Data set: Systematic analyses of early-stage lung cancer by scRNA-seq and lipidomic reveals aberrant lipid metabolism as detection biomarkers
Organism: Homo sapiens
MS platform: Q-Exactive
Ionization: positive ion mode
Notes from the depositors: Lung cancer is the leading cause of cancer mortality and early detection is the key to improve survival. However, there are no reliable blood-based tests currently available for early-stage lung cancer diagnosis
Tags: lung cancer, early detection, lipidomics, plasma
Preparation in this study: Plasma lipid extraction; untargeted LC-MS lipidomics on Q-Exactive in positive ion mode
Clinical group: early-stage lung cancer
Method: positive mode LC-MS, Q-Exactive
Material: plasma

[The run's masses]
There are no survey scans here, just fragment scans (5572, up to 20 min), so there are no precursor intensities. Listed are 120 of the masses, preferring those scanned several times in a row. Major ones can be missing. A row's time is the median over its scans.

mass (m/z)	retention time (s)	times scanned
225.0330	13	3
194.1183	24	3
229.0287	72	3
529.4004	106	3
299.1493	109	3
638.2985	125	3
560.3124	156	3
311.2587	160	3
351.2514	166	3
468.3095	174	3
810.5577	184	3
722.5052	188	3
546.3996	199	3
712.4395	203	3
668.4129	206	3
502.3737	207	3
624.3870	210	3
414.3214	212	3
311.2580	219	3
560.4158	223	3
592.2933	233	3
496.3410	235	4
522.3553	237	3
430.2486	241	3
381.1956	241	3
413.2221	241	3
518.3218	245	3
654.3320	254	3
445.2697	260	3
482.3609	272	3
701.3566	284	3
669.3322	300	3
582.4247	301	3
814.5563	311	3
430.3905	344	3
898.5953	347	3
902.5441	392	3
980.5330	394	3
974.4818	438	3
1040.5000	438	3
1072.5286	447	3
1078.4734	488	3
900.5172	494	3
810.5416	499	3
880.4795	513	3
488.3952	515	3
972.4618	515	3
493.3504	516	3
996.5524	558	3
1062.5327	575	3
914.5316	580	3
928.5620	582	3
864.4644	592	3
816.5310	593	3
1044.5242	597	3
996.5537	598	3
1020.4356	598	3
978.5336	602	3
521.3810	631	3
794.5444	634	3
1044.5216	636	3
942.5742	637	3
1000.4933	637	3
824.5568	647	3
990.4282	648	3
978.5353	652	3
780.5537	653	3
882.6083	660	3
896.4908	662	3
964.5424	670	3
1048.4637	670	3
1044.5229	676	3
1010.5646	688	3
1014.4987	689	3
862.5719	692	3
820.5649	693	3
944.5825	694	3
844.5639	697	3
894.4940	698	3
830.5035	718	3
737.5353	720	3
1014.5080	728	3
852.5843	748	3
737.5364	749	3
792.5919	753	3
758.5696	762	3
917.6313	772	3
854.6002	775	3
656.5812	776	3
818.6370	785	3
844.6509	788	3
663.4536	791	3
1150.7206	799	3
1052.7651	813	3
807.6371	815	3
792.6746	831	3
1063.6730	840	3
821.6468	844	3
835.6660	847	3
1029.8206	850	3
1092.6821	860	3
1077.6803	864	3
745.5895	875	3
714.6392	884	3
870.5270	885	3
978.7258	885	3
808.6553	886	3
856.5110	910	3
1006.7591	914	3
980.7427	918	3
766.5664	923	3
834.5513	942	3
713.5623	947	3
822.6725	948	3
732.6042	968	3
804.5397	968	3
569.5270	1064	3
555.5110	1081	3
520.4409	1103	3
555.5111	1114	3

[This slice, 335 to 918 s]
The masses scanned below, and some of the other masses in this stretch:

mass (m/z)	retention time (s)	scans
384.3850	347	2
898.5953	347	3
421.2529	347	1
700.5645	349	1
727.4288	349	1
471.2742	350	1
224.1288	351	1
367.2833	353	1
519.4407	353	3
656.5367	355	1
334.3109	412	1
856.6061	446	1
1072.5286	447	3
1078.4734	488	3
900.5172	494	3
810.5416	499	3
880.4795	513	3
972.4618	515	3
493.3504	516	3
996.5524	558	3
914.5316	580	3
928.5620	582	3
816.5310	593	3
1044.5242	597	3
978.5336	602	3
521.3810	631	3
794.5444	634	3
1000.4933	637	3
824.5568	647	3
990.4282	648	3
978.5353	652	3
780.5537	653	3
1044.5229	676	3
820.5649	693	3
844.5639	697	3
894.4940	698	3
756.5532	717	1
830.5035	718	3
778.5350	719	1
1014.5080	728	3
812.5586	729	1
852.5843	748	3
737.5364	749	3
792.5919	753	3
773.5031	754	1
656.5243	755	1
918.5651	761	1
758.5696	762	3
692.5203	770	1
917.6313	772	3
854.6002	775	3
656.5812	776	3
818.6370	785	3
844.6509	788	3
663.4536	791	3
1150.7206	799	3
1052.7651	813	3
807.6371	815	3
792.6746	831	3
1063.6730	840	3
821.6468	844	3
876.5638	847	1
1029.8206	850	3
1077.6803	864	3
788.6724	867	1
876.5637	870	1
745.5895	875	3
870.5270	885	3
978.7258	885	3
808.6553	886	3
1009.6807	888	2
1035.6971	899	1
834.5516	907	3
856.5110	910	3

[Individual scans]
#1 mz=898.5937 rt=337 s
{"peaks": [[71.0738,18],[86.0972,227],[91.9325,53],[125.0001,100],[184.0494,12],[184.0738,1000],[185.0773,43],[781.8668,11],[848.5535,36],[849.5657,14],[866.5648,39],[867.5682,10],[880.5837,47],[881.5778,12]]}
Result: Likely the lipid PC 44:10;O (C52H84NO9P, [M+H]+).
Assigned peaks:
86.0972 C5H12N+
125.0001 C2H6O4P+
880.5837 C52H83NO8P+

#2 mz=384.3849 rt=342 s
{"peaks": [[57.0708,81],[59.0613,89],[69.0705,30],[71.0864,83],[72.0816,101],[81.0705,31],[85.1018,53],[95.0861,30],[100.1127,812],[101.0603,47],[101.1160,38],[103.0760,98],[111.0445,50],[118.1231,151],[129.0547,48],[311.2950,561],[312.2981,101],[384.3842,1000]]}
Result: [M+H]+ of C24H49NO2; a weak lead is Diethylaminoethyl stearate, CCCCCCCCCCCCCCCCCC(=O)OCCN(CC)CC or something close to it. Likely class: Fatty Acyls.
Assigned peaks:
57.0708 C4H9+
71.0864 C5H11+
72.0816 C4H10N+
85.1018 C6H13+
100.1127 C6H14N+
101.0603 C5H9O2+
103.0760 C5H11O2+
118.1231 C6H16NO+
311.2950 C20H39O2+
384.3842 C24H50NO2+ (precursor)

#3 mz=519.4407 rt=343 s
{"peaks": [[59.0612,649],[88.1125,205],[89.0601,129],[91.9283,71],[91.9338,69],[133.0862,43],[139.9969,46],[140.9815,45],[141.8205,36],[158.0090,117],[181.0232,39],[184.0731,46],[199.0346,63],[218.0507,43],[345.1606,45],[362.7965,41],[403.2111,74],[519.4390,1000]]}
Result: Ion formula C31H60NaO4+; adduct and structure open. This ion alone may not settle the call.

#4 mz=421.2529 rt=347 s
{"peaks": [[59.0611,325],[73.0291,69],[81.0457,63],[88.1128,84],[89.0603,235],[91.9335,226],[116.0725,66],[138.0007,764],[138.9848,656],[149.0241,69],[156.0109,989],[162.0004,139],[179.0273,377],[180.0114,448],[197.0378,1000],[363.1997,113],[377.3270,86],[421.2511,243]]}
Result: Low-mass fragments fit 89.0603 C4H9O2+, 88.1128 C5H14N+, 81.0457 C4H5N2+, 73.0291 C3H5O2+, 59.0611 C2H7N2+.

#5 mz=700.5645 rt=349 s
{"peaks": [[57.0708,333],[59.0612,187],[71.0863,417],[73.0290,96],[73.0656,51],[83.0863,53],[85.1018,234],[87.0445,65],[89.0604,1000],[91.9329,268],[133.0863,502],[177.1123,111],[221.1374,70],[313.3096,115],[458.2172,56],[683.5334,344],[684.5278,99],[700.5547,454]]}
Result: Low-mass fragments fit 89.0604 C4H9O2+, 87.0445 C4H7O2+, 85.1018 C6H13+, 83.0863 C6H11+, 73.0656 C4H9O+, 73.0290 C3H5O2+, 71.0863 C5H11+, 59.0612 C2H7N2+, 57.0708 C4H9+.

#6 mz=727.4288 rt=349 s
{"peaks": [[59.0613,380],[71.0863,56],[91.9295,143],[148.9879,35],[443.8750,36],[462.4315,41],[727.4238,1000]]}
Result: Best ion formula, uncertain: C36H64NaO13+. This ion alone may not settle the call.

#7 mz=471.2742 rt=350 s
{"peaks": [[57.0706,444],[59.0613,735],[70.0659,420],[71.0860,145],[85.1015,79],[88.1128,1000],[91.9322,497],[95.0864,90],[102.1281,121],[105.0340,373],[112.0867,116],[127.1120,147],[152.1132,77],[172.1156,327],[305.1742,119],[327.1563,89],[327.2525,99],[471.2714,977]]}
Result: Low-mass fragments fit 102.1281 C6H16N+, 95.0864 C7H11+, 88.1128 C5H14N+, 85.1015 C6H13+, 71.0860 C5H11+, 70.0659 C4H8N+, 59.0613 C2H7N2+, 57.0706 C4H9+.

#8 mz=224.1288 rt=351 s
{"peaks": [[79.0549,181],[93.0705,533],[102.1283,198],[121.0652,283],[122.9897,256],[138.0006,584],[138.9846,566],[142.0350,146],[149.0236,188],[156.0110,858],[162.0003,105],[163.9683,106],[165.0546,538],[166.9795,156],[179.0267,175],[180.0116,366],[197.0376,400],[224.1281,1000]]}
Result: Best ion formula, uncertain: C12H18NO3+. Some main peaks are unassigned, so the spectrum may be mixed.

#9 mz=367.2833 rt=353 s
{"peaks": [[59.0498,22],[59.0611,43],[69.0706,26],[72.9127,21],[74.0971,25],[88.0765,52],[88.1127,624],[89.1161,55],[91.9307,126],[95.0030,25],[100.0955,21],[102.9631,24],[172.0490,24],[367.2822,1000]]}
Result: Low-mass fragments fit 88.1127 C5H14N+, 88.0765 C4H10NO+, 59.0611 C2H7N2+.

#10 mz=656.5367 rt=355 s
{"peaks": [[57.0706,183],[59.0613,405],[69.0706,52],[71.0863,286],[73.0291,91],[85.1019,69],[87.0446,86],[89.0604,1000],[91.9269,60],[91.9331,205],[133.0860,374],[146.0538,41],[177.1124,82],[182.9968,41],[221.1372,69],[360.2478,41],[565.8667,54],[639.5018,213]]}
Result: Low-mass fragments fit 89.0604 C4H9O2+, 87.0446 C4H7O2+, 85.1019 C6H13+, 73.0291 C3H5O2+, 71.0863 C5H11+, 69.0706 C5H9+, 59.0613 C2H7N2+, 57.0706 C4H9+.

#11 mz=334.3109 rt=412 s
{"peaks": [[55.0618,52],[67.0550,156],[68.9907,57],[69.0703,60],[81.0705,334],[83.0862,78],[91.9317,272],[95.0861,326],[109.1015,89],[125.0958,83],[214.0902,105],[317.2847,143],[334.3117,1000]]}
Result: Ion formula C22H40NO+; adduct and structure open.
Assigned peaks:
67.0550 C5H7+
69.0703 C5H9+
81.0705 C6H9+
83.0862 C6H11+
95.0861 C7H11+
109.1015 C8H13+
125.0958 C8H13O+
317.2847 C22H37O+
334.3117 C22H40NO+ (precursor)

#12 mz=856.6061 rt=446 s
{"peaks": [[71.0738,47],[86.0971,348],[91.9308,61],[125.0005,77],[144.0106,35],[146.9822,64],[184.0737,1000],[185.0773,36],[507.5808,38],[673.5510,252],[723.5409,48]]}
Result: Best ion formula, uncertain: C45H88NNaO10P+. This ion alone may not settle the call.
Assigned peaks:
86.0971 C5H12N+
146.9822 C2H5NaO4P+

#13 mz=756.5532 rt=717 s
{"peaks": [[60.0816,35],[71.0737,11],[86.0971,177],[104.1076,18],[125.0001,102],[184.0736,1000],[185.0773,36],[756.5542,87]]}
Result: [M+H]+ of PC 34:3, C42H78NO8P (rule-based lipid annotation). Sum composition; the individual chains are not resolved.
Assigned peaks:
86.0971 C5H12N+
125.0001 C2H6O4P+
756.5542 C42H79NO8P+ (precursor)

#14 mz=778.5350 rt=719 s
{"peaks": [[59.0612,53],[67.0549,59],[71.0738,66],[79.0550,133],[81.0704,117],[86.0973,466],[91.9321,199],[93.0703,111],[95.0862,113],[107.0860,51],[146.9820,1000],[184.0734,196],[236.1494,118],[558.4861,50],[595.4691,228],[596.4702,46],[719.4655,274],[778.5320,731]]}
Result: Comes out with scan 13, and the two masses fit one molecule, C42H78NO8P, as [M+H]+ there and [M+Na]+ here. So this ion is probably C42H78NNaO8P+.
Assigned peaks:
67.0549 C5H7+
79.0550 C6H7+
81.0704 C6H9+
86.0973 C5H12N+
93.0703 C7H9+
95.0862 C7H11+
107.0860 C8H11+
146.9820 C2H5NaO4P+
778.5320 C42H78NNaO8P+ (precursor)

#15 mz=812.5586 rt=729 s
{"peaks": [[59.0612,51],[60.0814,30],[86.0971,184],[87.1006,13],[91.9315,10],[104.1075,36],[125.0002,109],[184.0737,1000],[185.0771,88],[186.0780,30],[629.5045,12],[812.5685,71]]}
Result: Ion formula C46H80NNaO7P+; adduct and structure open. Likely class: Glycerophospholipids. This ion alone may not settle the call.
Assigned peaks:
86.0971 C5H12N+
812.5685 C46H80NNaO7P+ (precursor)

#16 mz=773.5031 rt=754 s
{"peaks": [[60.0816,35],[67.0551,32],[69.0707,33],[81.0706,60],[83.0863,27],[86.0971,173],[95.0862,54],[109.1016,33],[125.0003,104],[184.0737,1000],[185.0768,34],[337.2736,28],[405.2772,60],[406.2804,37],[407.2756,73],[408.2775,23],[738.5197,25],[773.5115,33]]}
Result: Low-mass fragments fit 95.0862 C7H11+, 86.0971 C5H12N+, 81.0706 C6H9+.

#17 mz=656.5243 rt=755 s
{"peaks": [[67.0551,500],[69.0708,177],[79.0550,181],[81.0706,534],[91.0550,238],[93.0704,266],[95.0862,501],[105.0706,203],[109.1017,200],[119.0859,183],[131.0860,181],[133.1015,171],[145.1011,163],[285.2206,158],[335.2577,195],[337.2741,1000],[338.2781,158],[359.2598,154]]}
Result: Ion C41H70NO5+, likely [M+NH4]+ of C41H66O5; structure open. Likely class: Glycerolipids.
Assigned peaks:
67.0551 C5H7+
69.0708 C5H9+
79.0550 C6H7+
81.0706 C6H9+
91.0550 C7H7+
93.0704 C7H9+
95.0862 C7H11+
105.0706 C8H9+
109.1017 C8H13+
119.0859 C9H11+
131.0860 C10H11+
133.1015 C10H13+
145.1011 C11H13+
285.2206 C20H29O+
335.2577 C21H35O3+
337.2741 C21H37O3+
359.2598 C23H35O3+

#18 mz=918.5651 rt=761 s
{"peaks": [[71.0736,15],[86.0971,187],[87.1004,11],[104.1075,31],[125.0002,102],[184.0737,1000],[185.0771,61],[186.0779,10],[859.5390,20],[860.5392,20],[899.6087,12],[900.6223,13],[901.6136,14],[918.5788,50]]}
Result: Best ion formula, uncertain: C52H82NNaO9P+. This ion alone may not settle the call.
Assigned peaks:
86.0971 C5H12N+

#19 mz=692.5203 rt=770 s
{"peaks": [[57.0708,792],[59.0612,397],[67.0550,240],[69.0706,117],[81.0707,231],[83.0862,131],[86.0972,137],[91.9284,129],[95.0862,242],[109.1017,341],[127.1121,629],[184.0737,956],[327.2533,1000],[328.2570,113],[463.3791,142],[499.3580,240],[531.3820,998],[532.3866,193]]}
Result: PC 29:0, C37H74NO8P, [M+H]+; phosphatidylcholine by its class-specific fragments.
Assigned peaks:
57.0708 C4H9+
67.0550 C5H7+
69.0706 C5H9+
81.0707 C6H9+
83.0862 C6H11+
86.0972 C5H12N+
95.0862 C7H11+
109.1017 C8H13+
127.1121 C8H15O+
327.2533 C19H35O4+
531.3820 C29H56O6P+

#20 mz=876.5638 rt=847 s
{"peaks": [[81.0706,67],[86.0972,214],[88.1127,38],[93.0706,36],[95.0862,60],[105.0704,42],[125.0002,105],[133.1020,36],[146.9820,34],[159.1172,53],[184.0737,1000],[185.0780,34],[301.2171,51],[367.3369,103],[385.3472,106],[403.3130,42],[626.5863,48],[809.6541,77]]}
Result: Low-mass fragments fit 159.1172 C12H15+, 95.0862 C7H11+, 86.0972 C5H12N+, 81.0706 C6H9+.

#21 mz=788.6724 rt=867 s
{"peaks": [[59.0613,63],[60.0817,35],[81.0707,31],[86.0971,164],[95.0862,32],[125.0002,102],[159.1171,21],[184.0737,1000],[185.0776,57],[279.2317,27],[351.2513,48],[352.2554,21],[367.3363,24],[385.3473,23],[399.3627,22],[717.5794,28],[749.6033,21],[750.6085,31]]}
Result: Low-mass fragments fit 86.0971 C5H12N+, 59.0613 C2H7N2+.

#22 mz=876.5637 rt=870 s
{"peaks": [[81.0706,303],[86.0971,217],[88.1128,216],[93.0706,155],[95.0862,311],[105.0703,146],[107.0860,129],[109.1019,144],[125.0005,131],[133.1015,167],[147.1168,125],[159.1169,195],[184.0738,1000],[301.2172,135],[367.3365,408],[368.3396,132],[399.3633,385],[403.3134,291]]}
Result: Low-mass fragments fit 159.1169 C12H15+, 133.1015 C10H13+, 109.1019 C8H13+, 107.0860 C8H11+, 105.0703 C8H9+, 95.0862 C7H11+, 93.0706 C7H9+, 88.1128 C5H14N+, 86.0971 C5H12N+, 81.0706 C6H9+.

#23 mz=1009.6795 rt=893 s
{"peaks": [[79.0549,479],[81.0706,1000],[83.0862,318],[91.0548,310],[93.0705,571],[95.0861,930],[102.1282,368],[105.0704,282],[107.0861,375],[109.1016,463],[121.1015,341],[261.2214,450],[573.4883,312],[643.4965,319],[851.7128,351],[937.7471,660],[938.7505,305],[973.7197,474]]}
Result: Low-mass fragments fit 121.1015 C9H13+, 109.1016 C8H13+, 107.0861 C8H11+, 105.0704 C8H9+, 102.1282 C6H16N+, 95.0861 C7H11+, 93.0705 C7H9+, 91.0548 C7H7+, 83.0862 C6H11+, 81.0706 C6H9+, 79.0549 C6H7+.

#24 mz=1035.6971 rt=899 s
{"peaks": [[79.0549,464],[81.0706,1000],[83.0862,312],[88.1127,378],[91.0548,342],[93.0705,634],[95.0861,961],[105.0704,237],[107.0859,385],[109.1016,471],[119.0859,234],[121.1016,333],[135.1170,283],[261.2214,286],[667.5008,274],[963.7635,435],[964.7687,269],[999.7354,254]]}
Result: Low-mass fragments fit 135.1170 C10H15+, 121.1016 C9H13+, 119.0859 C9H11+, 109.1016 C8H13+, 107.0859 C8H11+, 105.0704 C8H9+, 95.0861 C7H11+, 93.0705 C7H9+, 91.0548 C7H7+, 88.1127 C5H14N+, 83.0862 C6H11+, 81.0706 C6H9+, 79.0549 C6H7+.

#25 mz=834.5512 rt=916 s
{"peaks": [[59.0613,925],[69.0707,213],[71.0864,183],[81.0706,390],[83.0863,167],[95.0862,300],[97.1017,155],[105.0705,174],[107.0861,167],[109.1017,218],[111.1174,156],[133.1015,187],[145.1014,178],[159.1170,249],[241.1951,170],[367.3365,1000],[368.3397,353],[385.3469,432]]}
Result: Low-mass fragments fit 159.1170 C12H15+, 145.1014 C11H13+, 133.1015 C10H13+, 111.1174 C8H15+, 109.1017 C8H13+, 107.0861 C8H11+, 105.0705 C8H9+, 97.1017 C7H13+, 95.0862 C7H11+, 83.0863 C6H11+, 81.0706 C6H9+, 71.0864 C5H11+, 69.0707 C5H9+, 59.0613 C2H7N2+.

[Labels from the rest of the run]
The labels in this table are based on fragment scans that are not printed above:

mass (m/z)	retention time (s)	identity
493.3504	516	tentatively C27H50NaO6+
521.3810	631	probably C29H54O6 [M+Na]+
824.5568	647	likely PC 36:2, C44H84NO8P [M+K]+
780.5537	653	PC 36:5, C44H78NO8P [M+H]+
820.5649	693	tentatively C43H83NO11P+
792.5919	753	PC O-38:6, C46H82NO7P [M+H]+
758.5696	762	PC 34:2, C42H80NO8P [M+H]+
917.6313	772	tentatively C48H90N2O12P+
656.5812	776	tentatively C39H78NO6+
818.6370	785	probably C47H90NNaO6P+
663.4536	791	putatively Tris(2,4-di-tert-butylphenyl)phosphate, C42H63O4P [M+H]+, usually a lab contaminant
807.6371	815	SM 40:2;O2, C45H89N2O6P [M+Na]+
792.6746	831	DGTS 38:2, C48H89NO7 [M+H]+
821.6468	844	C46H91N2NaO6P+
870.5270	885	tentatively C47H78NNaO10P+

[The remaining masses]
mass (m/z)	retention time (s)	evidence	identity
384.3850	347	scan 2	tentatively Diethylaminoethyl stearate or an isomer, C24H49NO2 [M+H]+, usually a lab contaminant
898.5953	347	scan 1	likely PC 44:10;O, C52H84NO9P [M+H]+
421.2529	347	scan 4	unlabelled
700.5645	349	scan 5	unlabelled
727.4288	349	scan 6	tentatively C36H64NaO13+
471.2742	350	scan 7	unlabelled
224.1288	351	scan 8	tentatively C12H18NO3+ (the spectrum may be mixed)
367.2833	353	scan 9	unlabelled
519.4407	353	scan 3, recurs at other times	probably C31H60NaO4+ (perhaps background, or a peak's tail)
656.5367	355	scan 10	unlabelled
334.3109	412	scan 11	C22H40NO+
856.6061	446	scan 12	tentatively C45H88NNaO10P+
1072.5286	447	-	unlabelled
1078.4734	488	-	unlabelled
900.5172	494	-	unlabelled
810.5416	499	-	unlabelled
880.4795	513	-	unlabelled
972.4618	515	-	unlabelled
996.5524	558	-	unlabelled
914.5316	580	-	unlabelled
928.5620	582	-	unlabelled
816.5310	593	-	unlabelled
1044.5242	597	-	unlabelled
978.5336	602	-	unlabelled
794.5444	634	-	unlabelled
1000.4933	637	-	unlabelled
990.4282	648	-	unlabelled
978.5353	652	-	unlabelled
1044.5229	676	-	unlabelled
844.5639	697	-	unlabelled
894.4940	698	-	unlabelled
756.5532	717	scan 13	PC 34:3, C42H78NO8P [M+H]+
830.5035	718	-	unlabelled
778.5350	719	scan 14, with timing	probably [M+Na]+ of the molecule that gives 756.5532 (PC 34:3)
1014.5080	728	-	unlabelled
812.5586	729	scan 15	probably C46H80NNaO7P+
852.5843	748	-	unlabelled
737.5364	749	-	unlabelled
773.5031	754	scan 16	unlabelled
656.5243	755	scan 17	probably C41H66O5 [M+NH4]+
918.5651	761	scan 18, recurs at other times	tentatively C52H82NNaO9P+ (perhaps background, or a peak's tail)
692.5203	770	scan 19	PC 29:0, C37H74NO8P [M+H]+
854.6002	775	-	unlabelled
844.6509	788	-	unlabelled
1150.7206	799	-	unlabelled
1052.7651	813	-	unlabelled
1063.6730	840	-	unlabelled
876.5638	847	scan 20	unlabelled
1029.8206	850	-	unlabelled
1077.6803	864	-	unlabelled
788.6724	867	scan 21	unlabelled
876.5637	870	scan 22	unlabelled
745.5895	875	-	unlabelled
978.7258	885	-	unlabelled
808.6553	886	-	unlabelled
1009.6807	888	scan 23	unlabelled
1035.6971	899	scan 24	unlabelled
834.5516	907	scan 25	unlabelled
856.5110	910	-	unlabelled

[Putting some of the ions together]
- At 717 s, 2 masses probably come from one molecule, PC 34:3 (C42H78NO8P): 756.5532 [M+H]+ and 778.5350 [M+Na]+.